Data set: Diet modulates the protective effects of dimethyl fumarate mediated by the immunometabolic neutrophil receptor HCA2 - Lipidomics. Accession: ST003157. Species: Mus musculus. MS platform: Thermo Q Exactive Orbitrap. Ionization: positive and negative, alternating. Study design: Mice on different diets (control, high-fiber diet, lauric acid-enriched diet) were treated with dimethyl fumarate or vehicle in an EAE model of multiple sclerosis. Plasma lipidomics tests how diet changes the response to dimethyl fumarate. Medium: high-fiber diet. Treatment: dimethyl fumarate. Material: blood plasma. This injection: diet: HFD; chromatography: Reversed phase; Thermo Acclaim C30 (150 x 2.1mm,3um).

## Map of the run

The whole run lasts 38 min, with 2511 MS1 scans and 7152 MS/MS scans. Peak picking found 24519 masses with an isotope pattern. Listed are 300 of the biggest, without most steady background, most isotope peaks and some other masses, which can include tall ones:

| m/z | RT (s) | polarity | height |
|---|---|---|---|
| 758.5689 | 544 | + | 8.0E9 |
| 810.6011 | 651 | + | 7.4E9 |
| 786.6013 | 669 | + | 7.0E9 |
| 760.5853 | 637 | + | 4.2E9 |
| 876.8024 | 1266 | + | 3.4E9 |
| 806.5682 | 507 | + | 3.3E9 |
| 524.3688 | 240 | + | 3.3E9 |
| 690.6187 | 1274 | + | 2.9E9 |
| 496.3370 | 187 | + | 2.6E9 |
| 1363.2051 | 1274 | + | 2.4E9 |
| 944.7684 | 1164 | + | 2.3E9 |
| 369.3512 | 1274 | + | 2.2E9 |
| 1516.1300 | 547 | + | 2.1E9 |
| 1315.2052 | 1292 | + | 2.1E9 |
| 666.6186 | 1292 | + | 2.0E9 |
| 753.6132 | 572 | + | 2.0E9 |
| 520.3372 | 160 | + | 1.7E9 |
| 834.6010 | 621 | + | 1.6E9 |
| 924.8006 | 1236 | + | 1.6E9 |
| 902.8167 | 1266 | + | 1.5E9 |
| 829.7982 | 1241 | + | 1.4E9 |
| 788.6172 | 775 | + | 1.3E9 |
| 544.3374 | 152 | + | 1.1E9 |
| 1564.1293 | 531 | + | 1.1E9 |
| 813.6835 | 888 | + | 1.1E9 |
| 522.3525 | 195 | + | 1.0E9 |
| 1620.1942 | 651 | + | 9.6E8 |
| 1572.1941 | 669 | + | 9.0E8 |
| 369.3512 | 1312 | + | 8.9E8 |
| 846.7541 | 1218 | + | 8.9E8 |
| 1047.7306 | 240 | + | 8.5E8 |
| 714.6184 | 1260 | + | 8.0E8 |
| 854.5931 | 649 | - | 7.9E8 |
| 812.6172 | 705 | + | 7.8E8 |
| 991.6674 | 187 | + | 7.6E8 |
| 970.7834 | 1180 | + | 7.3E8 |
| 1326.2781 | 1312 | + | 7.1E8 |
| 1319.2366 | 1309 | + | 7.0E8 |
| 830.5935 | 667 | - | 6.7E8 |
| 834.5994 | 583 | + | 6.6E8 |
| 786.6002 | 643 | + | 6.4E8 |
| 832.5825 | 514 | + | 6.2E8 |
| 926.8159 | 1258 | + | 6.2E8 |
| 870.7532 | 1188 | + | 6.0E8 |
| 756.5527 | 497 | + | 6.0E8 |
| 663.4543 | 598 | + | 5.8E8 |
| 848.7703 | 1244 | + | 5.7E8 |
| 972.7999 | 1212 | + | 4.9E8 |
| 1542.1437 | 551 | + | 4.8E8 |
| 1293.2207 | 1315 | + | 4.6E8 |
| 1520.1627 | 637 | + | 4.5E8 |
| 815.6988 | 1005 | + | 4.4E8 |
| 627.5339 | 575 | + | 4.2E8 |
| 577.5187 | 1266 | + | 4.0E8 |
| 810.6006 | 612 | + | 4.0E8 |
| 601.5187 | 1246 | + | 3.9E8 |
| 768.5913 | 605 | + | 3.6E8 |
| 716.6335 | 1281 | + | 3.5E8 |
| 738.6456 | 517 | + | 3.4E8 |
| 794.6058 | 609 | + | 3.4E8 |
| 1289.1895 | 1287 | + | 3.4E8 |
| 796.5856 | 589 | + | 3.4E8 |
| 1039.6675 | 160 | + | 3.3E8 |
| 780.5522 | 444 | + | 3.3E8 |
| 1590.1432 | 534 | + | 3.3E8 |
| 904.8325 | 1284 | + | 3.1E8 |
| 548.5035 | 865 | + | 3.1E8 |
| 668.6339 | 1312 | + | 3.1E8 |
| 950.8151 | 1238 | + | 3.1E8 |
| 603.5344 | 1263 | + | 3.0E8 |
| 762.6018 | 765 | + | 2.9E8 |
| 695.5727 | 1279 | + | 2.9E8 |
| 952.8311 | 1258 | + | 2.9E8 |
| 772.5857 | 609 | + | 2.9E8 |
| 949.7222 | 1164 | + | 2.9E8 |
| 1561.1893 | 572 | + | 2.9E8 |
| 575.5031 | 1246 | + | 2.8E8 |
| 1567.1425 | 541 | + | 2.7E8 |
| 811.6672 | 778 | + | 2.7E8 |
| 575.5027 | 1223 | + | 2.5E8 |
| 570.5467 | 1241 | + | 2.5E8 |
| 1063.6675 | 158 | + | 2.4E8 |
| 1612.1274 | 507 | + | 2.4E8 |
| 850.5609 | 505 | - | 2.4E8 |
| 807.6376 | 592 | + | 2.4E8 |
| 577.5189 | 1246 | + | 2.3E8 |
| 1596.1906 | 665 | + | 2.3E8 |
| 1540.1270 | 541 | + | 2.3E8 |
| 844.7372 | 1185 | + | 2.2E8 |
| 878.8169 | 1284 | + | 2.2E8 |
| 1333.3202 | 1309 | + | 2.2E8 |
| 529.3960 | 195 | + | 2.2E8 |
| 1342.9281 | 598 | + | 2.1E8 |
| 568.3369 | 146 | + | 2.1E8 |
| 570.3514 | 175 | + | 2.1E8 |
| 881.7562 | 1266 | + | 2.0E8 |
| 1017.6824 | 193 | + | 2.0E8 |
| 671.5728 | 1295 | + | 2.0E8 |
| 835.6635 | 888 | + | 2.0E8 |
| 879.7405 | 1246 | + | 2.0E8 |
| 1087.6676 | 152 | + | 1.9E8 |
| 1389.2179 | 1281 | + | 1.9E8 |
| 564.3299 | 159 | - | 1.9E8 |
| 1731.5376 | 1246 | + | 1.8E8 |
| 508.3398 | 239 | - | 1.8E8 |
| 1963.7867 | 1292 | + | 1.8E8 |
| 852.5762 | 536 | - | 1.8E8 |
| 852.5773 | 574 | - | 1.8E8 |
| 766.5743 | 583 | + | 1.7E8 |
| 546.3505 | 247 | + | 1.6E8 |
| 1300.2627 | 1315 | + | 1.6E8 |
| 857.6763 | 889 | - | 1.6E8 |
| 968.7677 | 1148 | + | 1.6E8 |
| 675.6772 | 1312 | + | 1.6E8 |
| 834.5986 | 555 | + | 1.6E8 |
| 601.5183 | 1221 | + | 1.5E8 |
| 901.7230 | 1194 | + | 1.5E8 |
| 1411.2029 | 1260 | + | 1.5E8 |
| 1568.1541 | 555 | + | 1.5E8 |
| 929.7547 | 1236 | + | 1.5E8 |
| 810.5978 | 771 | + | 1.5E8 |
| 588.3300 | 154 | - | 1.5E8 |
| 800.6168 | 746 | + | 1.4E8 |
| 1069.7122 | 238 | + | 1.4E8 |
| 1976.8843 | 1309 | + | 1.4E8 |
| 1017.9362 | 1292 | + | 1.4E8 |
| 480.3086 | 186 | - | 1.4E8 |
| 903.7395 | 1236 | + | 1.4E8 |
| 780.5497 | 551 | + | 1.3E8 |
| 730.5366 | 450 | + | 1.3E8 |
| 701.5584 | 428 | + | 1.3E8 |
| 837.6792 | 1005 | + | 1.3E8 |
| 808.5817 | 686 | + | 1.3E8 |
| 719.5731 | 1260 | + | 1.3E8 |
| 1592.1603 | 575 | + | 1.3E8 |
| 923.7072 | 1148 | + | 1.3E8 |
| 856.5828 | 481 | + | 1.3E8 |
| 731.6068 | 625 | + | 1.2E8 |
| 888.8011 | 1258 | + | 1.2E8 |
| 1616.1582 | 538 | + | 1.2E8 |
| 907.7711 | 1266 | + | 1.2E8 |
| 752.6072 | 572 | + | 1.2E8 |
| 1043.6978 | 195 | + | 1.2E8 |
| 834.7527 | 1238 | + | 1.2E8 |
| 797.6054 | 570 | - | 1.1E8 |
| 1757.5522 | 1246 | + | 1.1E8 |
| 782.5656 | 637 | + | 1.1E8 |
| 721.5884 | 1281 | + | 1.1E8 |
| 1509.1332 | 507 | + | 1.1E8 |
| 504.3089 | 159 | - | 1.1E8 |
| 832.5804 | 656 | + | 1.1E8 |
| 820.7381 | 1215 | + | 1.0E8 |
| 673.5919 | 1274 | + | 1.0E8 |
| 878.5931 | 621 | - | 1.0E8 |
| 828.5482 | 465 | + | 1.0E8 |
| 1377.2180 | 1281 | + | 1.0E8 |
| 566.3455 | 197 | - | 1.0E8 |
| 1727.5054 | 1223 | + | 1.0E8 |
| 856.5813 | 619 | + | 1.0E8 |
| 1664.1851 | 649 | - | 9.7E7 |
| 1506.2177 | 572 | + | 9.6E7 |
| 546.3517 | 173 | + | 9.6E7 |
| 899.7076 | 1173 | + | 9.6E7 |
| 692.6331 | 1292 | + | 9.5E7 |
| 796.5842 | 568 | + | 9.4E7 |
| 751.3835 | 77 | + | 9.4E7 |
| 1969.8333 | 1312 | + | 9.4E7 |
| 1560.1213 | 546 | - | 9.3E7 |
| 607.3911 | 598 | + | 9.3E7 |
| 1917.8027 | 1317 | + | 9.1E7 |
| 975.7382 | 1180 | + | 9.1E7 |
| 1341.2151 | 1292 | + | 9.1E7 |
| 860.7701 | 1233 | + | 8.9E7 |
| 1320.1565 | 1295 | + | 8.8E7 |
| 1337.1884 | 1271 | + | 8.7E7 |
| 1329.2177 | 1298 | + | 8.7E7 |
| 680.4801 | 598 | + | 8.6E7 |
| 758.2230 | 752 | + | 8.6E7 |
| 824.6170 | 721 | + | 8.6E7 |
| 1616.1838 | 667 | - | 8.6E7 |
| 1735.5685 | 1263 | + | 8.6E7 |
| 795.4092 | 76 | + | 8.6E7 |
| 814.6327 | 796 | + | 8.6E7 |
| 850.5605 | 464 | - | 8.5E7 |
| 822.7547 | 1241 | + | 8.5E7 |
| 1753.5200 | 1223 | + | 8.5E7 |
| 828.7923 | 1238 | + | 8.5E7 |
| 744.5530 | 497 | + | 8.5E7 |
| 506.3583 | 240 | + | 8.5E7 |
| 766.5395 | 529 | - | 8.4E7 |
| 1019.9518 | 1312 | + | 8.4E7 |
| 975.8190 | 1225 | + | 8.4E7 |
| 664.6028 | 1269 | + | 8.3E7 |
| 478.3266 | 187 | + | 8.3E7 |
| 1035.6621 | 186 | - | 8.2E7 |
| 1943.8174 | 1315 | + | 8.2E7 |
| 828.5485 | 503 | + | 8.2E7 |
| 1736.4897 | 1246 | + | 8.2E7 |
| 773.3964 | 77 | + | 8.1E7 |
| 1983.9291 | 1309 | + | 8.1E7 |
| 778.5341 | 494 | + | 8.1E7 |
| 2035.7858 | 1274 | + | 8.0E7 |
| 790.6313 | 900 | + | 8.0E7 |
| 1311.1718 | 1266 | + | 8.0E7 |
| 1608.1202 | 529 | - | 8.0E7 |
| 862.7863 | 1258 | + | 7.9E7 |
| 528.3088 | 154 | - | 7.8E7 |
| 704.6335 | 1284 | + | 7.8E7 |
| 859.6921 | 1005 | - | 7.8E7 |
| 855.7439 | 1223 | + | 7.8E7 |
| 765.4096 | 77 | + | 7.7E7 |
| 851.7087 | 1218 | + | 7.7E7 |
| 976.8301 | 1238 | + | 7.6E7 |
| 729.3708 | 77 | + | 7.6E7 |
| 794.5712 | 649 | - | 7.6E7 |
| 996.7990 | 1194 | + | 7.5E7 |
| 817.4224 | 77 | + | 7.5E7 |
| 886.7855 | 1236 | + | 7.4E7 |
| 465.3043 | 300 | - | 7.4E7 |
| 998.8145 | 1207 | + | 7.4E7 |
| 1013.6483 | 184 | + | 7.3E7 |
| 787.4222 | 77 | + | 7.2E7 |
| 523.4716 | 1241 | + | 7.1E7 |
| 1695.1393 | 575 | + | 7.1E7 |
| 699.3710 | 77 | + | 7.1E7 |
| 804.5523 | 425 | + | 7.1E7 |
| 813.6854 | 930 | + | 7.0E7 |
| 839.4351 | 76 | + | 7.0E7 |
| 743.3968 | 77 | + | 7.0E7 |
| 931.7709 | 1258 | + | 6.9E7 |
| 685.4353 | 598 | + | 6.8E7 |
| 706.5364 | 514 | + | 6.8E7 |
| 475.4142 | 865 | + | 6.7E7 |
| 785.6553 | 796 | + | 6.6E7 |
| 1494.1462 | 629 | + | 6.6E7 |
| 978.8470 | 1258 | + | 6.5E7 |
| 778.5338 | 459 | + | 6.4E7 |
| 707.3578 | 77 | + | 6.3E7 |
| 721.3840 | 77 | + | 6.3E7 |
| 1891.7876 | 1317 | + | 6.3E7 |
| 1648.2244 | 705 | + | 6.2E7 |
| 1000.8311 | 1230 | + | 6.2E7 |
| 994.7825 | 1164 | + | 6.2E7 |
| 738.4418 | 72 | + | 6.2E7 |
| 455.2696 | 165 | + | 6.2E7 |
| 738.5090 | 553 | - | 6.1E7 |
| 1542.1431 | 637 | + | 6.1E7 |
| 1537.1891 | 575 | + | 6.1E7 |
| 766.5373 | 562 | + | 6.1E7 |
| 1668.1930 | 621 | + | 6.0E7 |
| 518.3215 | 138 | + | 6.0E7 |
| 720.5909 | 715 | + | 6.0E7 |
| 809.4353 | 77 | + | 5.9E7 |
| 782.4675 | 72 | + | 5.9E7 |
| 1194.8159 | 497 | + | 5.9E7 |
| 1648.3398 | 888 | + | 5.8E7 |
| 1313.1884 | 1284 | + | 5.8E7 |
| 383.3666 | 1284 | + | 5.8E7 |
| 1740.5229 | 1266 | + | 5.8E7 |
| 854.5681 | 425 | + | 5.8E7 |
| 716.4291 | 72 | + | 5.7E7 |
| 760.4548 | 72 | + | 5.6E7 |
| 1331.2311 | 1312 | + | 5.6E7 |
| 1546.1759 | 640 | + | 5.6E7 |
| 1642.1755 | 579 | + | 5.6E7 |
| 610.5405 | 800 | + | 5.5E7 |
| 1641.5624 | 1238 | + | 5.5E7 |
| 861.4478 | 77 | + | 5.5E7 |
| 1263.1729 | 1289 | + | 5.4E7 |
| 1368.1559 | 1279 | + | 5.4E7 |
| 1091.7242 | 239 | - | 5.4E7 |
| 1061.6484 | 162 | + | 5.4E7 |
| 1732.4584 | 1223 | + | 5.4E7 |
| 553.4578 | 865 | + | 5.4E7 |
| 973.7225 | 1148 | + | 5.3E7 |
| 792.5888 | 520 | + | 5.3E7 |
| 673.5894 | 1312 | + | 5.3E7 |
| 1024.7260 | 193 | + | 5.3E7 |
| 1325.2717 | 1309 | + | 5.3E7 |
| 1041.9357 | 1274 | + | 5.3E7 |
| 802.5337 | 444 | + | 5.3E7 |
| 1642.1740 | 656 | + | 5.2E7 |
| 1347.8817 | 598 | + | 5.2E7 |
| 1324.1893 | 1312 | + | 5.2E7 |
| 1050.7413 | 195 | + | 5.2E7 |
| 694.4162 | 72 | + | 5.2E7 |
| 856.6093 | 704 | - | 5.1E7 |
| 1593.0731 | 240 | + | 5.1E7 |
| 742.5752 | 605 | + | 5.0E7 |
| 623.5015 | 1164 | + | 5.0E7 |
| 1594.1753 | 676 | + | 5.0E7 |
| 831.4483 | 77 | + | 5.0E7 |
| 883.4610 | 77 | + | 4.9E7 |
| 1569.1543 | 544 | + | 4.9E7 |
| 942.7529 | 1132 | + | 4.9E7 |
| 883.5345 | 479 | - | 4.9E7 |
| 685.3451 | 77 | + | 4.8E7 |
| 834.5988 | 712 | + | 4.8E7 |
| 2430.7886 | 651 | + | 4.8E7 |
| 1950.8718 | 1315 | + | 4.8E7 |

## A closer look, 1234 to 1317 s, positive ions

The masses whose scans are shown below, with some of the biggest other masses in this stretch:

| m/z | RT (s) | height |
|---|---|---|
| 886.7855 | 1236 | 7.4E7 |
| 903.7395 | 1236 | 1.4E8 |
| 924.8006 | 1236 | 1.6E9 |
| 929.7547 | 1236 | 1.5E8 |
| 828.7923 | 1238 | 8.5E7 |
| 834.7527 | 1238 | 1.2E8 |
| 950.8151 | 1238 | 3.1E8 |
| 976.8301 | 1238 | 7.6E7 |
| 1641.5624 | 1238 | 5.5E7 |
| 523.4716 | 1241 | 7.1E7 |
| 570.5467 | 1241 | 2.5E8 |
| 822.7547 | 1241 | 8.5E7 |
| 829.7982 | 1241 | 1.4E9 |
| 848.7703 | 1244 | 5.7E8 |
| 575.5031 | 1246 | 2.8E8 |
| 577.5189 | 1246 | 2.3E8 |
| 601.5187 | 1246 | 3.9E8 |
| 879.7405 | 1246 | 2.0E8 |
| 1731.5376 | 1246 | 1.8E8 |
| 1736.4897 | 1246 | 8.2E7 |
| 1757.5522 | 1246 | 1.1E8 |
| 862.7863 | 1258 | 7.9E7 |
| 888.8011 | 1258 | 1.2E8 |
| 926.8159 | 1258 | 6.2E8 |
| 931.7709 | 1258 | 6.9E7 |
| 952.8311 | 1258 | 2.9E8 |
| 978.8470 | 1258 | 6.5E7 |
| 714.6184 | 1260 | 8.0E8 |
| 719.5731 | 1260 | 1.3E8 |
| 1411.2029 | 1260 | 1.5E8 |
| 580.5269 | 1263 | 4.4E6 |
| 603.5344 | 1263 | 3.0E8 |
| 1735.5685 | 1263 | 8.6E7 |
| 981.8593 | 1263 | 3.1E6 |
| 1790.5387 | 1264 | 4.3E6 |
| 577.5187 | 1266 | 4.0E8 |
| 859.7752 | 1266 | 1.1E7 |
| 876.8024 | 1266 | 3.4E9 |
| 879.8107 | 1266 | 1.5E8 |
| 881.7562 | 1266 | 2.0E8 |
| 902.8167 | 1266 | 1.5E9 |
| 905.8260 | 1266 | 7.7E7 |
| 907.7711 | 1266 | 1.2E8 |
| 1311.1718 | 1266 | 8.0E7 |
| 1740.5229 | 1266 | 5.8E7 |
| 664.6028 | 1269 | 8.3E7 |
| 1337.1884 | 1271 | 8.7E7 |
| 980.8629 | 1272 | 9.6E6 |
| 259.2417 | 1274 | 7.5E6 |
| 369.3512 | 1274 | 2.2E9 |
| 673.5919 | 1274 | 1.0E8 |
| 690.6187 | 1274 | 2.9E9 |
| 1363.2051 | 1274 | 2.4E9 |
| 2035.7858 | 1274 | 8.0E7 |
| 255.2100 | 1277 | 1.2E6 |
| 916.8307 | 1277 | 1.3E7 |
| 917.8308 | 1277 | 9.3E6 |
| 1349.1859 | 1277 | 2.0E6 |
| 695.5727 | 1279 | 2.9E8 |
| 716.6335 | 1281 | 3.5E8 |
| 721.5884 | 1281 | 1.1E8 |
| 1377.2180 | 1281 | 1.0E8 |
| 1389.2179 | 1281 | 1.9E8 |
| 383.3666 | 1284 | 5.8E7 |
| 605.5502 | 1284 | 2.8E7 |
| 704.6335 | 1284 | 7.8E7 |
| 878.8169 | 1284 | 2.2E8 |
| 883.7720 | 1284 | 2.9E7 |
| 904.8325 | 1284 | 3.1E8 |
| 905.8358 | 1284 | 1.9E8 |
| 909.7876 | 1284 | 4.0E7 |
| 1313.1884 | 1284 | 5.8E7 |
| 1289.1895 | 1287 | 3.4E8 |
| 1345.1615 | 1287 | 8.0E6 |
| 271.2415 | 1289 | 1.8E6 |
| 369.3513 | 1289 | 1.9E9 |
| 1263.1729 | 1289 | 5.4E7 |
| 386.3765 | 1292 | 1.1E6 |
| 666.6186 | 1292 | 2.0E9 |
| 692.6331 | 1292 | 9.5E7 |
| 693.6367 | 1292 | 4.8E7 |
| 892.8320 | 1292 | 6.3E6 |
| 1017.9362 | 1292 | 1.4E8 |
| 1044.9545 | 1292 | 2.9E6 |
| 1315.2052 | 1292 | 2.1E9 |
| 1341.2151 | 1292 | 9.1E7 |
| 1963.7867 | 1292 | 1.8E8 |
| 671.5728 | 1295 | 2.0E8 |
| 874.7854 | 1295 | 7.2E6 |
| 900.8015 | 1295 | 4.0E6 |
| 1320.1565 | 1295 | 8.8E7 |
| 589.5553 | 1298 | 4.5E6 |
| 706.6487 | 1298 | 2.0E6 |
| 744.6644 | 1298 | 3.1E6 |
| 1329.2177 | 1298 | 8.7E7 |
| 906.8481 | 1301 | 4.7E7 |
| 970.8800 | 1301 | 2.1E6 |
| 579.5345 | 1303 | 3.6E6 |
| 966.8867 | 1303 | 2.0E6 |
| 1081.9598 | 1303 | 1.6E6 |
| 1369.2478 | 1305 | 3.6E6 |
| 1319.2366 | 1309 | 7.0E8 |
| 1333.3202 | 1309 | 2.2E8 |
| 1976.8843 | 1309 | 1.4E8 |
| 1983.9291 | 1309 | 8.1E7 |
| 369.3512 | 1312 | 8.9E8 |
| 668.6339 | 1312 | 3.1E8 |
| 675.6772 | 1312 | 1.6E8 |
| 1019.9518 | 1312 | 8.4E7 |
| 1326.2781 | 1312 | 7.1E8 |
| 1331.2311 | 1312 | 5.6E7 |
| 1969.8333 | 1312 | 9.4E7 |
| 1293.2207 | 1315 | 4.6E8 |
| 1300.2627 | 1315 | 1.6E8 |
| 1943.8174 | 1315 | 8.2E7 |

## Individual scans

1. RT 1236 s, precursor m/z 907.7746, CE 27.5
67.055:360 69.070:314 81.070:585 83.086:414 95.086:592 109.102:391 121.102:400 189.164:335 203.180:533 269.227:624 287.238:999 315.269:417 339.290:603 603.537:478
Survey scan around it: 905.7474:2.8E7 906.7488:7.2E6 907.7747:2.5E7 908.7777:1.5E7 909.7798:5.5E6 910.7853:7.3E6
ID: Ion C59H103O6+, likely [M+H]+ of C59H102O6; structure open. Confidence 0.92. Class: Glycerolipids.
Fragment ions:
  67.055: C5H7+
  69.070: C5H9+
  81.070: C6H9+
  83.086: C6H11+
  95.086: C7H11+
  109.102: C8H13+
  121.102: C9H13+
  189.164: C14H21+
  203.180: C15H23+
  269.227: C20H29+
  287.238: C20H31O+
  315.269: C22H35O+
  339.290: C21H39O3+
  603.537: C39H71O4+

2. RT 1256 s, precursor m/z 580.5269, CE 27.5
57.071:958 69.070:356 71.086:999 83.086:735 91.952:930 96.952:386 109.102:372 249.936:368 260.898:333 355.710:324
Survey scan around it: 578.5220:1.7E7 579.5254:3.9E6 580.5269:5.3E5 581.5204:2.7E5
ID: Best ion formula, uncertain: C36H70NO4+. Another ion of the same compound would help confirm this. Confidence 0.84.
Fragment ions:
  57.071: C4H9+
  69.070: C5H9+
  71.086: C5H11+
  83.086: C6H11+
  109.102: C8H13+

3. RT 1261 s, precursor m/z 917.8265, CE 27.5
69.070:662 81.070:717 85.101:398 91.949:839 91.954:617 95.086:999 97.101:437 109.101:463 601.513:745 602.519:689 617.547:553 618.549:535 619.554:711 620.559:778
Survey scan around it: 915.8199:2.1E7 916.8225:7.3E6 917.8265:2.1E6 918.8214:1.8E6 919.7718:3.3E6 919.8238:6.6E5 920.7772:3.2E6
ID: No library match. No confident formula. Small ions: 97.101 C7H13+, 95.086 C7H11+, 85.101 C6H13+, 81.070 C6H9+, 69.070 C5H9+.

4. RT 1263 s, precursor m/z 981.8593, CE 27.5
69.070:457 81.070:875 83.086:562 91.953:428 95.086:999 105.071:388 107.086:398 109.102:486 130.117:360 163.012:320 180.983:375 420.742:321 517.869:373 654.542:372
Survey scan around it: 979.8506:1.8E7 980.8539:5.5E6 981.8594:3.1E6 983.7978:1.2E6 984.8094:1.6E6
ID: Ion formula C62H113N2O6+; adduct and structure open. Another ion of the same compound would help confirm this. Confidence 0.95.
Fragment ions:
  69.070: C5H9+
  81.070: C6H9+
  83.086: C6H11+
  95.086: C7H11+
  105.071: C8H9+
  107.086: C8H11+
  109.102: C8H13+

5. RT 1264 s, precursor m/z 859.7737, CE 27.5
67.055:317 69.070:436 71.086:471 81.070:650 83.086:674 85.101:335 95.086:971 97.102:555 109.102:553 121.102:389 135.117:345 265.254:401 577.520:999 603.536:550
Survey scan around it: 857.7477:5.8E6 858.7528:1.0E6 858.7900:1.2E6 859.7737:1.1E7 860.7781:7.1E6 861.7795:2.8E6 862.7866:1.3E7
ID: Ion C55H103O6+, likely [M+H]+ of C55H102O6; structure open. Confidence 0.99. Class: Glycerolipids.
Fragment ions:
  67.055: C5H7+
  69.070: C5H9+
  71.086: C5H11+
  81.070: C6H9+
  83.086: C6H11+
  85.101: C6H13+
  95.086: C7H11+
  97.102: C7H13+
  109.102: C8H13+
  121.102: C9H13+
  135.117: C10H15+
  265.254: C18H33O+
  577.520: C37H69O4+
  603.536: C39H71O4+

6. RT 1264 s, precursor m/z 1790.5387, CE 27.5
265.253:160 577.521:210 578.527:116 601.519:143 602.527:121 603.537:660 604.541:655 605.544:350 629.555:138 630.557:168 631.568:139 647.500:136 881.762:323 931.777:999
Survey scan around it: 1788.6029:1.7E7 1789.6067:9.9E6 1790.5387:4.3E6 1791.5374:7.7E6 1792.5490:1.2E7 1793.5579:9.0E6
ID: Best ion formula, uncertain: C116H205O12+. Another ion of the same compound would help confirm this. Much of the strong signal is not assigned to this ion.

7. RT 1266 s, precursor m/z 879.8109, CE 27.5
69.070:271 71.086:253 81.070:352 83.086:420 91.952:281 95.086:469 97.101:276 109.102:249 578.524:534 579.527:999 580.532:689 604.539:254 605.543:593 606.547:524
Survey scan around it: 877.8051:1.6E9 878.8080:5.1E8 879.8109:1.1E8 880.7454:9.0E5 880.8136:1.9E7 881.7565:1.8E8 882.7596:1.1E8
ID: Ion formula C54H107N2O6+; adduct and structure open. Another ion of the same compound would help confirm this. Confidence 0.91.
Fragment ions:
  69.070: C5H9+
  71.086: C5H11+
  81.070: C6H9+
  83.086: C6H11+
  95.086: C7H11+
  97.101: C7H13+
  109.102: C8H13+
  580.532: C36H70NO4+
  606.547: C38H72NO4+

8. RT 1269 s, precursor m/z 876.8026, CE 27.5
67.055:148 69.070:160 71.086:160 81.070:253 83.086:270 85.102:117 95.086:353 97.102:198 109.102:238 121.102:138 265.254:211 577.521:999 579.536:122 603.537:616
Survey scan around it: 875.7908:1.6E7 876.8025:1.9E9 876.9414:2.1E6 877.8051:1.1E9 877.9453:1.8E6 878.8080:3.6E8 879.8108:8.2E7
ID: Elutes with scan 5, and the two masses fit one molecule, C55H102O6, as [M+H]+ there and [M+NH4]+ here. [M+NH4]+ of TG 52:2, C55H102O6 (rule-based lipid annotation). Only the total of carbons and double bonds is known.
Fragment ions:
  67.055: C5H7+
  69.070: C5H9+
  71.086: C5H11+
  81.070: C6H9+
  83.086: C6H11+
  85.102: C6H13+
  95.086: C7H11+
  97.102: C7H13+
  109.102: C8H13+
  121.102: C9H13+
  265.254: C18H33O+
  577.521: C37H69O4+
  579.536: C37H71O4+
  603.537: C39H71O4+

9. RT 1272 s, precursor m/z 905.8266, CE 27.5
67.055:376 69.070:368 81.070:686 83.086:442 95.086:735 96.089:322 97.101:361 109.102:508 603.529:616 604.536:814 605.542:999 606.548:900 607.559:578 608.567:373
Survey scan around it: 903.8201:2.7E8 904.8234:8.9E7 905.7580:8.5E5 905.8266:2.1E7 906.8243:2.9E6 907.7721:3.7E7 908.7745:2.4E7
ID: Ion formula C56H109N2O6+; adduct and structure open. Another ion of the same compound would help confirm this. Confidence 0.95.
Fragment ions:
  67.055: C5H7+
  69.070: C5H9+
  81.070: C6H9+
  83.086: C6H11+
  95.086: C7H11+
  97.101: C7H13+
  109.102: C8H13+
  603.529: C34H71N2O6+
  604.536: C38H70NO4+
  606.548: C38H72NO4+
  608.567: C38H74NO4+

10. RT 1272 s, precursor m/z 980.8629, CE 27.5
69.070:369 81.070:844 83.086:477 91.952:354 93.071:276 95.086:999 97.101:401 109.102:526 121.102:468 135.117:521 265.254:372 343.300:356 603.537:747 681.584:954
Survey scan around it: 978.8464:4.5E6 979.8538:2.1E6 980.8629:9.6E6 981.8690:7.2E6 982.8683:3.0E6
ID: Lipid: TG 60:6 (C63H110O6, [M+NH4]+). Only the total of carbons and double bonds is known.
Fragment ions:
  69.070: C5H9+
  81.070: C6H9+
  83.086: C6H11+
  93.071: C7H9+
  95.086: C7H11+
  97.101: C7H13+
  109.102: C8H13+
  121.102: C9H13+
  135.117: C10H15+
  265.254: C18H33O+
  343.300: C24H39O+
  603.537: C39H71O4+
  681.584: C45H77O4+

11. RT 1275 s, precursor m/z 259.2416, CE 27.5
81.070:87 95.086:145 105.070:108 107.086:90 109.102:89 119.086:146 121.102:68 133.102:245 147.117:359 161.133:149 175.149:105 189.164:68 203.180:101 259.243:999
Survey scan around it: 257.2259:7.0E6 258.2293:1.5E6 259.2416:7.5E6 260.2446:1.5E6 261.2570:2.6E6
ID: Ion formula C19H31+; adduct and structure open. Confidence 0.95.
Fragment ions:
  81.070: C6H9+
  95.086: C7H11+
  105.070: C8H9+
  107.086: C8H11+
  109.102: C8H13+
  119.086: C9H11+
  121.102: C9H13+
  133.102: C10H13+
  147.117: C11H15+
  161.133: C12H17+ loss of C7H14
  175.149: C13H19+ loss of C6H12
  189.164: C14H21+ loss of C5H10
  203.180: C15H23+ loss of C4H8
  259.243: precursor

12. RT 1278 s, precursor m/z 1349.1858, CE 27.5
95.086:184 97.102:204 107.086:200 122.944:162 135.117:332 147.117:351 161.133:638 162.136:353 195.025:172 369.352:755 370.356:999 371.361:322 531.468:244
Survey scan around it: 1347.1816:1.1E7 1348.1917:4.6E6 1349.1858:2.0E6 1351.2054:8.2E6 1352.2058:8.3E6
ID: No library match. No confident formula. Small ions: 161.133 C12H17+, 147.117 C11H15+, 135.117 C10H15+, 107.086 C8H11+, 97.102 C7H13+, 95.086 C7H11+.

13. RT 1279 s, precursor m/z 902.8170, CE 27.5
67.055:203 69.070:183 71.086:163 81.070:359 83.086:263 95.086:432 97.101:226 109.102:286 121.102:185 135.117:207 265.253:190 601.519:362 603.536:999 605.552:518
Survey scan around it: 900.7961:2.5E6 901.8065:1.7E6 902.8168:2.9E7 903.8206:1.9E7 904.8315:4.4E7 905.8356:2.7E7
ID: Level 3: TG 54:3 | C57H104O6 | [M+NH4]+.
Fragment ions:
  67.055: C5H7+
  69.070: C5H9+
  71.086: C5H11+
  81.070: C6H9+
  83.086: C6H11+
  95.086: C7H11+
  97.101: C7H13+
  109.102: C8H13+
  121.102: C9H13+
  135.117: C10H15+
  265.253: C18H33O+
  601.519: C39H69O4+
  603.536: C39H71O4+
  605.552: C39H73O4+

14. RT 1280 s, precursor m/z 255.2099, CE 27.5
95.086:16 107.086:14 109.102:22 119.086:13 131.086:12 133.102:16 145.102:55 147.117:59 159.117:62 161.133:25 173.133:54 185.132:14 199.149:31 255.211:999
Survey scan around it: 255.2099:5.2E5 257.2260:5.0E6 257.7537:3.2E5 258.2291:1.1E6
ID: Ion formula C19H27+; adduct and structure open. Confidence 1.00. Class: Steroids and steroid derivatives.
Candidates for C19H30O2 [M+H-2H2O]+, with the chance of each:
  CC12C=CCC1C1C(O)CC3CC(O)CCC3(C)C1CC2 10%
  none of these 90%
Fragment ions:
  95.086: C7H11+
  107.086: C8H11+
  109.102: C8H13+
  119.086: C9H11+
  131.086: C10H11+
  133.102: C10H13+
  145.102: C11H13+
  147.117: C11H15+
  159.117: C12H15+ loss of C7H12
  161.133: C12H17+ loss of C7H10
  173.133: C13H17+ loss of C6H10
  185.132: C14H17+ loss of C5H10
  199.149: C15H19+ loss of C4H8
  255.211: precursor

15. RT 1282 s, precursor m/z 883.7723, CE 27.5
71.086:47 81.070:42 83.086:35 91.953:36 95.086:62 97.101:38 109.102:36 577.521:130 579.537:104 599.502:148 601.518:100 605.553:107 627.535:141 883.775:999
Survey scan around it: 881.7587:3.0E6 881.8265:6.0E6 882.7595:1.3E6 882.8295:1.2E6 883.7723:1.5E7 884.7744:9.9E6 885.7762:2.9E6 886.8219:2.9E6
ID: Ion C55H104NaO6+, likely [M+Na]+ of C55H104O6; structure open. Confidence 0.94. Class: Glycerolipids.
Fragment ions:
  71.086: C5H11+
  81.070: C6H9+
  83.086: C6H11+
  95.086: C7H11+
  97.101: C7H13+
  109.102: C8H13+
  599.502: C37H68NaO4+
  627.535: C39H72NaO4+
  883.775: precursor

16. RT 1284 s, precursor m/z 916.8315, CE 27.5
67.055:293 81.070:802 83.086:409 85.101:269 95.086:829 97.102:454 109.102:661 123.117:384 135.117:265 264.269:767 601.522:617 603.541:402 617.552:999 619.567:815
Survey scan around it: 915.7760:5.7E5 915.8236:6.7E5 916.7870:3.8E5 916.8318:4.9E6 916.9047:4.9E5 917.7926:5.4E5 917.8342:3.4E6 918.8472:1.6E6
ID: Ion formula C58H110NO6+; adduct and structure open. Confidence 1.00. Class: Glycerolipids.
Fragment ions:
  67.055: C5H7+
  81.070: C6H9+
  83.086: C6H11+
  85.101: C6H13+
  95.086: C7H11+
  97.102: C7H13+
  109.102: C8H13+
  123.117: C9H15+
  135.117: C10H15+
  264.269: C18H34N+
  601.522: C39H69O4+
  603.541: C39H71O4+
  617.552: C40H73O4+
  619.567: C40H75O4+

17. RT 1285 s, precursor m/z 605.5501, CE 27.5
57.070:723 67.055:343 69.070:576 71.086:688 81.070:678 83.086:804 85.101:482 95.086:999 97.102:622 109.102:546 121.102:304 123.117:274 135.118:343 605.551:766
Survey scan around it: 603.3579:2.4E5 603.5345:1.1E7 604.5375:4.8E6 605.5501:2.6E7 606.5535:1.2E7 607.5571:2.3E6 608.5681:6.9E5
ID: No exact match. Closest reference: DG 34:1 ([M+H-H2O]+ 577.5190), shifted by +28.0313 (+C2H4). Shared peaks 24, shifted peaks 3. Ion formula C39H73O4+. Likely change: C2H4 more (chain two carbons longer, or two methyls). The scaffold is a hypothesis.
Fragment ions:
  57.070: C4H9+
  67.055: C5H7+
  69.070: C5H9+
  71.086: C5H11+
  81.070: C6H9+
  83.086: C6H11+
  85.101: C6H13+
  95.086: C7H11+
  97.102: C7H13+
  109.102: C8H13+
  121.102: C9H13+
  123.117: C9H15+
  135.118: C10H15+
  605.551: precursor

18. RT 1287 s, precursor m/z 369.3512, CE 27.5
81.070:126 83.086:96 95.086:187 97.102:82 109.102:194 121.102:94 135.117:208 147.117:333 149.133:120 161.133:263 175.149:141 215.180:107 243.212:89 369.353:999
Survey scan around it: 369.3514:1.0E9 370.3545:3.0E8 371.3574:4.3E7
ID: Ion formula C27H45+; adduct and structure open. Confidence 1.00. Class: Steroids and steroid derivatives. Possibly formed in the source.
Fragment ions:
  81.070: C6H9+
  83.086: C6H11+
  95.086: C7H11+
  97.102: C7H13+
  109.102: C8H13+
  121.102: C9H13+
  135.117: C10H15+
  147.117: C11H15+
  149.133: C11H17+
  161.133: C12H17+
  175.149: C13H19+
  215.180: C16H23+
  243.212: C18H27+
  369.353: precursor

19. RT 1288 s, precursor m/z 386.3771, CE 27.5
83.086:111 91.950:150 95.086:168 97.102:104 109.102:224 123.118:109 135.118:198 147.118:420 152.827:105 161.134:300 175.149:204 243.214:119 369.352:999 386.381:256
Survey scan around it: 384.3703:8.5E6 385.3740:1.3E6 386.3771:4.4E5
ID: Ion formula C27H48N+; adduct and structure open. Confidence 1.00. Class: Steroids and steroid derivatives.
Fragment ions:
  83.086: C6H11+
  95.086: C7H11+
  97.102: C7H13+
  109.102: C8H13+
  123.118: C9H15+
  135.118: C10H15+
  147.118: C11H15+
  161.134: C12H17+
  175.149: C13H19+
  369.352: C27H45+ loss of NH3
  386.381: precursor

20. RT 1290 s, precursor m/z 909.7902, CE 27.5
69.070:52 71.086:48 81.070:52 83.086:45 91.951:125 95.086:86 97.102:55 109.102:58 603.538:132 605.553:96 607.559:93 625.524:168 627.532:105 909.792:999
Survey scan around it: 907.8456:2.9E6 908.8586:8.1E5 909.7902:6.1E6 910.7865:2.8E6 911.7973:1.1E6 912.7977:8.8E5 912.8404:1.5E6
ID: Ion C59H105O6+, likely [M+H]+ of C59H104O6; structure open. Confidence 0.98.
Fragment ions:
  69.070: C5H9+
  71.086: C5H11+
  81.070: C6H9+
  83.086: C6H11+
  95.086: C7H11+
  97.102: C7H13+
  109.102: C8H13+
  603.538: C39H71O4+
  605.553: C39H73O4+
  625.524: C41H69O4+
  627.532: C41H71O4+
  909.792: precursor

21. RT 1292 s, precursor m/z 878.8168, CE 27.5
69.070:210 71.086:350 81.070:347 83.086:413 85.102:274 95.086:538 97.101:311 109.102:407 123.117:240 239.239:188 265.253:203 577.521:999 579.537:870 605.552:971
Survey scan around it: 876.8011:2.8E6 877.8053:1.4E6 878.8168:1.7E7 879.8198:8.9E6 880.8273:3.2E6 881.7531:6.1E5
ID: Appears at about the same time as scan 15, and together they fit one molecule, C55H104O6, as [M+Na]+ there and [M+NH4]+ here. triacylglycerol; TG 52:1; C55H104O6; [M+NH4]+. Only the total of carbons and double bonds is known.
Fragment ions:
  69.070: C5H9+
  71.086: C5H11+
  81.070: C6H9+
  83.086: C6H11+
  85.102: C6H13+
  95.086: C7H11+
  97.101: C7H13+
  109.102: C8H13+
  123.117: C9H15+
  239.239: C16H31O+
  265.253: C18H33O+
  577.521: C37H69O4+
  579.537: C37H71O4+
  605.552: C39H73O4+

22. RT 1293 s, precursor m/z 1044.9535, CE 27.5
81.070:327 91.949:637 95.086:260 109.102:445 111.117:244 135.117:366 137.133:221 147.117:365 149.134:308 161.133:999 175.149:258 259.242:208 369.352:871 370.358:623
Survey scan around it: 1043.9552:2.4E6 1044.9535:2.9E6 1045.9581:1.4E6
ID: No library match. No confident formula. Small ions: 161.133 C12H17+, 149.134 C11H17+, 147.117 C11H15+, 137.133 C10H17+, 135.117 C10H15+, 111.117 C8H15+, 109.102 C8H13+, 95.086 C7H11+, 81.070 C6H9+.

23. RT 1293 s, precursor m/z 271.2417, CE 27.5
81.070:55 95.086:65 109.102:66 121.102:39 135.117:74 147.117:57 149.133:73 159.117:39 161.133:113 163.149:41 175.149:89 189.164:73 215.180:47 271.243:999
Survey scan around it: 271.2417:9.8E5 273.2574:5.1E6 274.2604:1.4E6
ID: Ion formula C20H31+; adduct and structure open. Confidence 1.00.
Fragment ions:
  81.070: C6H9+
  95.086: C7H11+
  109.102: C8H13+
  121.102: C9H13+
  135.117: C10H15+
  147.117: C11H15+
  149.133: C11H17+
  159.117: C12H15+
  161.133: C12H17+
  163.149: C12H19+
  175.149: C13H19+ loss of C7H12
  189.164: C14H21+ loss of C6H10
  215.180: C16H23+ loss of C4H8
  271.243: precursor

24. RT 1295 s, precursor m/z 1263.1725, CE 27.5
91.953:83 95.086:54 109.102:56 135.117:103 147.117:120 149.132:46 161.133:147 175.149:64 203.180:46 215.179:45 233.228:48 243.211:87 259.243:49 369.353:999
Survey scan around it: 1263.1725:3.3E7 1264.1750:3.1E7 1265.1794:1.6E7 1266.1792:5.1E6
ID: [2M+NH4]+ of CE 16:1, C43H74O2. Another ion of the same compound would help confirm this. Confidence 0.90.
Fragment ions:
  95.086: C7H11+
  109.102: C8H13+
  135.117: C10H15+
  147.117: C11H15+
  149.132: C11H17+
  161.133: C12H17+
  175.149: C13H19+
  203.180: C15H23+
  215.179: C16H23+
  233.228: C17H29+
  243.211: C18H27+
  259.243: C19H31+
  369.353: C27H45+

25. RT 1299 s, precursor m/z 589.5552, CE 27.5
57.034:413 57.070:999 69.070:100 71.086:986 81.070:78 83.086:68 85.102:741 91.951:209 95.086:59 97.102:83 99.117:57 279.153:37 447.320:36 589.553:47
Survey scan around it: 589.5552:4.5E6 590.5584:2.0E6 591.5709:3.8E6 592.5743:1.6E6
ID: Ion formula C39H73O3+; adduct and structure open. Confidence 0.96.
Fragment ions:
  57.034: C3H5O+
  57.070: C4H9+
  69.070: C5H9+
  71.086: C5H11+
  81.070: C6H9+
  83.086: C6H11+
  85.102: C6H13+
  95.086: C7H11+
  97.102: C7H13+
  99.117: C7H15+
  589.553: precursor

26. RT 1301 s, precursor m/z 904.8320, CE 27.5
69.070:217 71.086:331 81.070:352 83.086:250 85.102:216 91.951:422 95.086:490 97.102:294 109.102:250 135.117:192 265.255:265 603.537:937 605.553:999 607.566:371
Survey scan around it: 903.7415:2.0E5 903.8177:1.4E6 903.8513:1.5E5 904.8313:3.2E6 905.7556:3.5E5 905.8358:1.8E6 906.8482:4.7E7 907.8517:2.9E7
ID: [M+NH4]+ of TG 54:2, C57H106O6 (rule-based lipid annotation).
Fragment ions:
  69.070: C5H9+
  71.086: C5H11+
  81.070: C6H9+
  83.086: C6H11+
  85.102: C6H13+
  95.086: C7H11+
  97.102: C7H13+
  109.102: C8H13+
  135.117: C10H15+
  265.255: C18H33O+
  603.537: C39H71O4+
  605.553: C39H73O4+
  607.566: C39H75O4+

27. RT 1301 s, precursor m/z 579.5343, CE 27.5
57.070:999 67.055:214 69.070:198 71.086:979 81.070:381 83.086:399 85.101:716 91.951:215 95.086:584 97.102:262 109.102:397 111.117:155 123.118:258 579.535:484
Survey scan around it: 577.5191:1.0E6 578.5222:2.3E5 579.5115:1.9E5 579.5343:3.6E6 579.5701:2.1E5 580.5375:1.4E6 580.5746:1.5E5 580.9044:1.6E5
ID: Ion formula C37H71O4+; adduct and structure open. Confidence 1.00. Class: Glycerolipids.
Fragment ions:
  57.070: C4H9+
  67.055: C5H7+
  69.070: C5H9+
  71.086: C5H11+
  81.070: C6H9+
  83.086: C6H11+
  85.101: C6H13+
  95.086: C7H11+
  97.102: C7H13+
  109.102: C8H13+
  111.117: C8H15+
  123.118: C9H15+
  579.535: precursor

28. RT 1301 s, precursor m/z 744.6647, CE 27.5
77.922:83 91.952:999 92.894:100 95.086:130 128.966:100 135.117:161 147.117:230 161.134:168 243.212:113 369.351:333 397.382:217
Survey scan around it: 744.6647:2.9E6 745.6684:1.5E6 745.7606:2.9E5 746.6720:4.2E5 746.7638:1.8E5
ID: Ion formula C51H86NO2+; adduct and structure open. Confidence 0.99. Class: Steroids and steroid derivatives.
Fragment ions:
  95.086: C7H11+
  135.117: C10H15+
  147.117: C11H15+
  161.134: C12H17+
  243.212: C18H27+
  369.351: C27H45+
  397.382: C29H49+

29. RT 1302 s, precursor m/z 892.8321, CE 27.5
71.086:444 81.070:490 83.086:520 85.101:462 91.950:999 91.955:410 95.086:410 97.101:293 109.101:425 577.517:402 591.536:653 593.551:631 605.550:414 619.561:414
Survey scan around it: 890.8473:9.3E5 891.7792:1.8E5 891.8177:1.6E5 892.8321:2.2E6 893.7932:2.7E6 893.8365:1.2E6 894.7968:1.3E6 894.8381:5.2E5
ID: Ion formula C56H110NO6+; adduct and structure open. Confidence 1.00. Class: Glycerolipids.
Fragment ions:
  71.086: C5H11+
  81.070: C6H9+
  83.086: C6H11+
  85.101: C6H13+
  95.086: C7H11+
  97.101: C7H13+
  109.101: C8H13+
  577.517: C37H69O4+
  591.536: C38H71O4+
  593.551: C38H73O4+
  605.550: C39H73O4+

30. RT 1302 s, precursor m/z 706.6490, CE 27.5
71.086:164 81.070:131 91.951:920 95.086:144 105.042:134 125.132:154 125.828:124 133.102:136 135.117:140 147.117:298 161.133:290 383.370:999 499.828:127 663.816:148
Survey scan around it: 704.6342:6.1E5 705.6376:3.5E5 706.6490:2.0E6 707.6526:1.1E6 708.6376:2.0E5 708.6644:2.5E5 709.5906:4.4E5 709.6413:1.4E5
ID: Ion C48H84NO2+, likely [M+NH4]+ of C48H80O2; structure open. Confidence 1.00. Class: Steroids and steroid derivatives.
Candidates for C48H80O2 [M+NH4]+, with the chance of each:
  CCCCCC=CCC=CCCCCCCCCCC(=O)OC1CCC2(C)C(=CCC3C2CCC2(C)C(C(C)C=CC(C)C(C)C)CCC32)C1 29%
  SE 28:1/20:3, CCC=CCC=CCC=CCCCCCCCCCC(=O)OC1CCC2(C)C(=CCC3C2CCC2(C)C(C(C)CCC(C)C(C)C)CCC32)C1 18%
  SE 29:1/19:3, CCC=CCC=CCC=CCCCCCCCCC(=O)OC1CCC2(C)C(=CCC3C2CCC2(C)C(C(C)CCC(CC)C(C)C)CCC32)C1 8%
  CCCCCC=CCC=CCC=CCC=CCCCC(=O)OC1CCC2(C)C(CCC3C2CCC2(C)C(C(C)CCC(C)C(C)C)CCC32)C1 6%
  none of these 39%
Fragment ions:
  71.086: C5H11+
  81.070: C6H9+
  95.086: C7H11+
  125.132: C9H17+
  133.102: C10H13+
  135.117: C10H15+
  147.117: C11H15+
  161.133: C12H17+
  383.370: C28H47+

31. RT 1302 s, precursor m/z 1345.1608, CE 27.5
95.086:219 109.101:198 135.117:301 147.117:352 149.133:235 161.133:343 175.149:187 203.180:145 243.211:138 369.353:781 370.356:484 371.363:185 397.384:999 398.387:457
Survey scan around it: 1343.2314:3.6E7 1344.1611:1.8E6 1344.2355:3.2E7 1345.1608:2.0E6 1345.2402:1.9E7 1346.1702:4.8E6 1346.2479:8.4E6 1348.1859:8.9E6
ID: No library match. No confident formula. Small ions: 161.133 C12H17+, 149.133 C11H17+, 147.117 C11H15+, 135.117 C10H15+, 109.101 C8H13+, 95.086 C7H11+. The spectrum may be mixed.

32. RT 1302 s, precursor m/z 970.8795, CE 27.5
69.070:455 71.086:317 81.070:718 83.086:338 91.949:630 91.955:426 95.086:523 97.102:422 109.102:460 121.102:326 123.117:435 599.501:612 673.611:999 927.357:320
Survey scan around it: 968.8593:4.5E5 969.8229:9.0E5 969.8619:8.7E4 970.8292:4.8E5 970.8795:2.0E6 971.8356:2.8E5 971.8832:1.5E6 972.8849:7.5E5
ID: Ion formula C62H116NO6+; adduct and structure open. Confidence 1.00. Class: Glycerolipids.
Fragment ions:
  69.070: C5H9+
  71.086: C5H11+
  81.070: C6H9+
  83.086: C6H11+
  95.086: C7H11+
  97.102: C7H13+
  109.102: C8H13+
  121.102: C9H13+
  123.117: C9H15+
  599.501: C39H67O4+
  673.611: C44H81O4+

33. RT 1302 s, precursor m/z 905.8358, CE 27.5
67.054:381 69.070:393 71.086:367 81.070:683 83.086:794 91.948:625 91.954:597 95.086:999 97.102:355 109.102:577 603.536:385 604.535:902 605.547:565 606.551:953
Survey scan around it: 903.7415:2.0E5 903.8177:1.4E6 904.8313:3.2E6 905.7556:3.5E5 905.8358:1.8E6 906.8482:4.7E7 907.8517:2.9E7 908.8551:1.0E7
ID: Ion formula C57H110NO6+; adduct and structure open. Confidence 0.98. Class: Glycerolipids. The selected precursor is its M+1 isotope peak.

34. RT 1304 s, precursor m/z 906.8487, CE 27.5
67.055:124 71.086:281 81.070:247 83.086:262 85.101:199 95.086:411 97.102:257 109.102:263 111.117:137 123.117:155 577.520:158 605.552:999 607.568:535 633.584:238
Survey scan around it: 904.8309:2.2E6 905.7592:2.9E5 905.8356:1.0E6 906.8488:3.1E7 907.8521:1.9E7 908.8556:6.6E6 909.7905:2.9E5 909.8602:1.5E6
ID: Level 3: TG 54:1 | C57H108O6 | [M+NH4]+.
Fragment ions:
  67.055: C5H7+
  71.086: C5H11+
  81.070: C6H9+
  83.086: C6H11+
  85.101: C6H13+
  95.086: C7H11+
  97.102: C7H13+
  109.102: C8H13+
  111.117: C8H15+
  123.117: C9H15+
  577.520: C37H69O4+
  605.552: C39H73O4+
  607.568: C39H75O4+
  633.584: C41H77O4+

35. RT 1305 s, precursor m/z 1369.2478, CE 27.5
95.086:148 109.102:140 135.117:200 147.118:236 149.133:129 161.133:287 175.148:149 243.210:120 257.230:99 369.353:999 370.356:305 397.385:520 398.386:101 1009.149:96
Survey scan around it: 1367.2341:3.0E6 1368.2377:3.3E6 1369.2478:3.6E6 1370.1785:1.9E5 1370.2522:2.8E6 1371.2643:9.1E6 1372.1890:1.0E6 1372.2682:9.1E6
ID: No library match. No confident formula. Small ions: 161.133 C12H17+, 149.133 C11H17+, 147.118 C11H15+, 135.117 C10H15+, 109.102 C8H13+, 95.086 C7H11+.

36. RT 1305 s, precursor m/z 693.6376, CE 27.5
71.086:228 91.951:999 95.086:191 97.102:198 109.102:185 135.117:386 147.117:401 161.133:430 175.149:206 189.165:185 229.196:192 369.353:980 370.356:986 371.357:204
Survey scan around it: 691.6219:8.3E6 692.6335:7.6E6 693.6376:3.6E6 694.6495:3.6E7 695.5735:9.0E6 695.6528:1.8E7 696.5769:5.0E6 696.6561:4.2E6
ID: Best ion formula, uncertain: C47H82NO2+. The selected precursor is its M+1 isotope peak. Confidence 0.78.

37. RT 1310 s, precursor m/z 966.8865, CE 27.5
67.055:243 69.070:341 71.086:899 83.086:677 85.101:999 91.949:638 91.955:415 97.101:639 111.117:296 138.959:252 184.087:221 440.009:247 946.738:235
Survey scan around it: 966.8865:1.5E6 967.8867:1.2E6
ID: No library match. No confident formula. Small ions: 111.117 C8H15+, 97.101 C7H13+, 85.101 C6H13+, 83.086 C6H11+, 71.086 C5H11+, 69.070 C5H9+, 67.055 C5H7+.

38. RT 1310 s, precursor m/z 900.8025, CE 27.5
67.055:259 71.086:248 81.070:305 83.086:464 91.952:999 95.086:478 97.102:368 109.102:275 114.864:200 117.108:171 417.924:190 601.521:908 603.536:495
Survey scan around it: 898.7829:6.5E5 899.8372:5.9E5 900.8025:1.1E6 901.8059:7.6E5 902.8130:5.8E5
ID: Lipid: TG 54:4 (C57H102O6, [M+NH4]+).
Fragment ions:
  67.055: C5H7+
  71.086: C5H11+
  81.070: C6H9+
  83.086: C6H11+
  95.086: C7H11+
  97.102: C7H13+
  109.102: C8H13+
  601.521: C39H69O4+
  603.536: C39H71O4+

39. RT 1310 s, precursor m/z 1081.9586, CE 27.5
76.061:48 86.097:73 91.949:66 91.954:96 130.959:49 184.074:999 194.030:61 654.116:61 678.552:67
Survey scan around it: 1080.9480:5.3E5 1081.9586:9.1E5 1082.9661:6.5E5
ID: Best ion formula, uncertain: C65H130N2O7P+. This scan alone may not settle the call. Confidence 0.69.
Fragment ions:
  86.097: C5H12N+
  184.074: C5H15NO4P+

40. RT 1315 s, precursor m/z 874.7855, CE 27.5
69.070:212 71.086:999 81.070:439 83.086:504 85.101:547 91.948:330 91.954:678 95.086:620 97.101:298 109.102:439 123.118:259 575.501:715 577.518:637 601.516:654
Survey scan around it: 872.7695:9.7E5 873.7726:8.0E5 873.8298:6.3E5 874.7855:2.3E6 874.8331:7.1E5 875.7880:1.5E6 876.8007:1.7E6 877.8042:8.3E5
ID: [M+NH4]+ of TG 52:3, C55H100O6 (rule-based lipid annotation). Sum composition; the individual chains are not resolved.
Fragment ions:
  69.070: C5H9+
  71.086: C5H11+
  81.070: C6H9+
  83.086: C6H11+
  85.101: C6H13+
  95.086: C7H11+
  97.101: C7H13+
  109.102: C8H13+
  123.118: C9H15+
  575.501: C37H67O4+
  577.518: C37H69O4+
  601.516: C39H69O4+

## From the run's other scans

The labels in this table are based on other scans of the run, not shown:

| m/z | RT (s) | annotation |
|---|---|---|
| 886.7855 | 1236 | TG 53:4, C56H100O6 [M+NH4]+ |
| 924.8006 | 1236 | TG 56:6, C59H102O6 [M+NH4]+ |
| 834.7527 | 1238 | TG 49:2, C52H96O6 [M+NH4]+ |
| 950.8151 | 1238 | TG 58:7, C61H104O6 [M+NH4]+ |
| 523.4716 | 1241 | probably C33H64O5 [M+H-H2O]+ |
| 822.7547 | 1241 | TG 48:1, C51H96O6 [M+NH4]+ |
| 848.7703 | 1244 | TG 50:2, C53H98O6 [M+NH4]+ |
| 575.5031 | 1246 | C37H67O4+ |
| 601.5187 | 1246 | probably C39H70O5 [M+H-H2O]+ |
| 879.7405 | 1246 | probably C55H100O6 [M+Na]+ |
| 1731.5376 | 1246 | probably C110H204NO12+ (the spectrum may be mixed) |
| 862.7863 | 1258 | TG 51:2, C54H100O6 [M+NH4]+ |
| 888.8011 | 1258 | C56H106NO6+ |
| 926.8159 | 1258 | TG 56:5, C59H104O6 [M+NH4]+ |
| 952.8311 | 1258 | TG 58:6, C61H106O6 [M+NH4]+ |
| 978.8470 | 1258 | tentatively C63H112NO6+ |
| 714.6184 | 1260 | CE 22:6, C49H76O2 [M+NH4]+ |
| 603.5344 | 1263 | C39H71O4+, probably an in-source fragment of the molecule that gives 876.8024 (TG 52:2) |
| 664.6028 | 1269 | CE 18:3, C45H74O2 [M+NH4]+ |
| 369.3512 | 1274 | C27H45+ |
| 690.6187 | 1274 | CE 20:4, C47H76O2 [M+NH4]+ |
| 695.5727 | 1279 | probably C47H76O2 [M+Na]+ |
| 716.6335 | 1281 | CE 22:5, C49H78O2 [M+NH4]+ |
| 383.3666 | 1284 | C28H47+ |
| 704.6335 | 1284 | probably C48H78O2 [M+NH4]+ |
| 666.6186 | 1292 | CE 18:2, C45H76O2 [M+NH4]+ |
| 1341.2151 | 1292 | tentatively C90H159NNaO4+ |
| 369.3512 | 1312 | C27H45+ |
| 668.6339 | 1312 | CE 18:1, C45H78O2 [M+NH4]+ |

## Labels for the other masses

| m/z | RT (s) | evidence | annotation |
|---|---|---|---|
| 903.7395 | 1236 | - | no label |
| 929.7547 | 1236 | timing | probably [M+Na]+ of the molecule that gives 924.8006 (TG 56:6) |
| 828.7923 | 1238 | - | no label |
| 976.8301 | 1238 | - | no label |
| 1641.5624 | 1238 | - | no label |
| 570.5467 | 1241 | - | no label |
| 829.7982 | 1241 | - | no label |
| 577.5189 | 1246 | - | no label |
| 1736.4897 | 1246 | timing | probably [2M+Na]+ of the molecule that gives 879.7405 (C55H100O6) |
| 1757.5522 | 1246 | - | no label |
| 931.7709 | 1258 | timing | probably [M+Na]+ of the molecule that gives 926.8159 (TG 56:5) |
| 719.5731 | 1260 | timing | probably [M+Na]+ of the molecule that gives 714.6184 (CE 22:6) |
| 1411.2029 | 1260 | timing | probably [2M+NH4]+ of the molecule that gives 714.6184 (CE 22:6) |
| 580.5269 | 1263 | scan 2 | tentatively C36H70NO4+ |
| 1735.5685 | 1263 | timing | probably [2M+NH4]+ of the molecule that gives 876.8024 (TG 52:2) |
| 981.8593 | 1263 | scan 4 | probably C62H113N2O6+ |
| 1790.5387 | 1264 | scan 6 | tentatively C116H205O12+ (the spectrum may be mixed) |
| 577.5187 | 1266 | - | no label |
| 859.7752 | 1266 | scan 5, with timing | probably [M+H]+ of the molecule that gives 876.8024 (TG 52:2) |
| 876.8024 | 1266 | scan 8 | TG 52:2, C55H102O6 [M+NH4]+ |
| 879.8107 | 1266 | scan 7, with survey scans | probably an isotope peak of 876.8024, and not the ion that its scan alone suggests |
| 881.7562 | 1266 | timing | probably [M+Na]+ of the molecule that gives 876.8024 (TG 52:2) |
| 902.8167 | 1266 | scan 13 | TG 54:3, C57H104O6 [M+NH4]+ |
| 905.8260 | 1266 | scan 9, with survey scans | probably an isotope peak of 902.8167, and not the ion that its scan alone suggests |
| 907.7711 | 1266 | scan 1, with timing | probably C59H102O6 [M+H]+, though it may just be [M+Na]+ of the molecule that gives 902.8167 (TG 54:3) |
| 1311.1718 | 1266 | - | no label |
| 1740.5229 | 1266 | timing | probably [2M+Na]+ of the molecule that gives 876.8024 (TG 52:2) |
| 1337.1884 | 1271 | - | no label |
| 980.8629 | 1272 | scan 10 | TG 60:6, C63H110O6 [M+NH4]+ |
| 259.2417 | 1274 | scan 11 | C19H31+ |
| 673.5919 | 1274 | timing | probably [M+H]+ of the molecule that gives 690.6187 (CE 20:4) |
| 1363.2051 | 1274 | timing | probably [2M+NH4]+ of the molecule that gives 690.6187 (CE 20:4) |
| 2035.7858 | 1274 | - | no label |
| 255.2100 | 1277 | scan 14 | C19H27+ |
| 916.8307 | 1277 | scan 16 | C58H110NO6+ |
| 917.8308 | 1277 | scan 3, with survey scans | probably an isotope peak of 916.8307 |
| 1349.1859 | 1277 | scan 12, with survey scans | probably an isotope peak of 1346.1779 |
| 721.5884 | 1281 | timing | probably [M+Na]+ of the molecule that gives 716.6335 (CE 22:5) |
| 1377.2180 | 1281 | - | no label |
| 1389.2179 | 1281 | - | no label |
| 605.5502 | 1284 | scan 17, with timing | C39H73O4+, probably an in-source fragment of the molecule that gives 904.8325 (TG 54:2) |
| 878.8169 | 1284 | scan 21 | TG 52:1, C55H104O6 [M+NH4]+ |
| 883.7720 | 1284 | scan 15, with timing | probably [M+Na]+ of the molecule that gives 878.8169 (TG 52:1) |
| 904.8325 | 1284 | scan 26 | TG 54:2, C57H106O6 [M+NH4]+ |
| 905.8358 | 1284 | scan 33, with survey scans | probably an isotope peak of 904.8325 |
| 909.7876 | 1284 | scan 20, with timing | probably C59H104O6 [M+H]+, though it may just be [M+Na]+ of the molecule that gives 904.8325 (TG 54:2) |
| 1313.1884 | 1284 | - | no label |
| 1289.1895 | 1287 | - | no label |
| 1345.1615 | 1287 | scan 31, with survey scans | probably an isotope peak of 1344.1560 |
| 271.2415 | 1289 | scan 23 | C20H31+ |
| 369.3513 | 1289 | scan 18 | C27H45+ |
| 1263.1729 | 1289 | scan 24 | likely CE 16:1, C43H74O2 [2M+NH4]+ |
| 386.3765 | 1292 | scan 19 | C27H48N+ |
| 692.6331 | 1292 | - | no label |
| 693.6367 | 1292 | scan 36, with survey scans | probably an isotope peak of 692.6331 |
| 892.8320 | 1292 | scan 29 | C56H110NO6+ |
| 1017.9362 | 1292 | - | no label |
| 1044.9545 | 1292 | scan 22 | no label |
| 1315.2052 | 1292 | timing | probably [2M+NH4]+ of the molecule that gives 666.6186 (CE 18:2) |
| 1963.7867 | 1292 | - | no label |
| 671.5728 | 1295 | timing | probably [M+Na]+ of the molecule that gives 666.6186 (CE 18:2) |
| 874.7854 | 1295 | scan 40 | TG 52:3, C55H100O6 [M+NH4]+ |
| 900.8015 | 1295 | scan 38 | TG 54:4, C57H102O6 [M+NH4]+ |
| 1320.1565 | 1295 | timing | probably [2M+Na]+ of the molecule that gives 666.6186 (CE 18:2) |
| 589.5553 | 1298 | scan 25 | C39H73O3+ |
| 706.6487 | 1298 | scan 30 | probably C48H80O2 [M+NH4]+ |
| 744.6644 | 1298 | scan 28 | C51H86NO2+ |
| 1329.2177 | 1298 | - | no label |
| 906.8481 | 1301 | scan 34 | TG 54:1, C57H108O6 [M+NH4]+ |
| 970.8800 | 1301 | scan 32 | C62H116NO6+ |
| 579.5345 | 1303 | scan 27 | C37H71O4+ |
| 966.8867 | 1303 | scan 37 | no label |
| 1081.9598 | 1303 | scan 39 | tentatively C65H130N2O7P+ |
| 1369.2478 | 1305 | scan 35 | no label |
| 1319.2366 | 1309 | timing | probably [2M+NH4]+ of the molecule that gives 668.6339 (CE 18:1) |
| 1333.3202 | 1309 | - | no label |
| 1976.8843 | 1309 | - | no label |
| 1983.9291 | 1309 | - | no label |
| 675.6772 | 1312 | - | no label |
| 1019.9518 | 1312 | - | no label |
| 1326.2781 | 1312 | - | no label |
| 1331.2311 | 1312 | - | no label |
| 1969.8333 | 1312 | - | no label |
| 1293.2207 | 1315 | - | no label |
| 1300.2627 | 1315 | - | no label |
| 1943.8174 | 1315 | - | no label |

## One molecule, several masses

- At 1236 s, 2 masses probably come from one molecule, TG 56:6 (C59H102O6): 924.8006 [M+NH4]+ and 929.7547 [M+Na]+.
- At 1246 s, 2 masses probably come from one molecule, C55H100O6: 879.7405 [M+Na]+ and 1736.4897 [2M+Na]+.
- At 1258 s, 2 masses probably come from one molecule, TG 56:5 (C59H104O6): 926.8159 [M+NH4]+ and 931.7709 [M+Na]+.
- At 1260 s, 3 masses probably come from one molecule, CE 22:6 (C49H76O2): 714.6184 [M+NH4]+, 719.5731 [M+Na]+ and 1411.2029 [2M+NH4]+.
- At 1266 s, 6 masses probably come from one molecule, TG 52:2 (C55H102O6): 876.8024 [M+NH4]+, 859.7752 [M+H]+, 881.7562 [M+Na]+, 1740.5229 [2M+Na]+, 1735.5685 [2M+NH4]+ and 603.5344 fragment.
- At 1274 s, 3 masses probably come from one molecule, CE 20:4 (C47H76O2): 690.6187 [M+NH4]+, 673.5919 [M+H]+ and 1363.2051 [2M+NH4]+.
- At 1281 s, 2 masses probably come from one molecule, CE 22:5 (C49H78O2): 716.6335 [M+NH4]+ and 721.5884 [M+Na]+.
- At 1284 s, 2 masses probably come from one molecule, TG 54:2 (C57H106O6): 904.8325 [M+NH4]+ and 605.5502 fragment.
- At 1284 s, 2 masses probably come from one molecule, TG 52:1 (C55H104O6): 878.8169 [M+NH4]+ and 883.7720 [M+Na]+.
- At 1292 s, 4 masses probably come from one molecule, CE 18:2 (C45H76O2): 666.6186 [M+NH4]+, 671.5728 [M+Na]+, 1320.1565 [2M+Na]+ and 1315.2052 [2M+NH4]+.
- At 1312 s, 2 masses probably come from one molecule, CE 18:1 (C45H78O2): 668.6339 [M+NH4]+ and 1319.2366 [2M+NH4]+.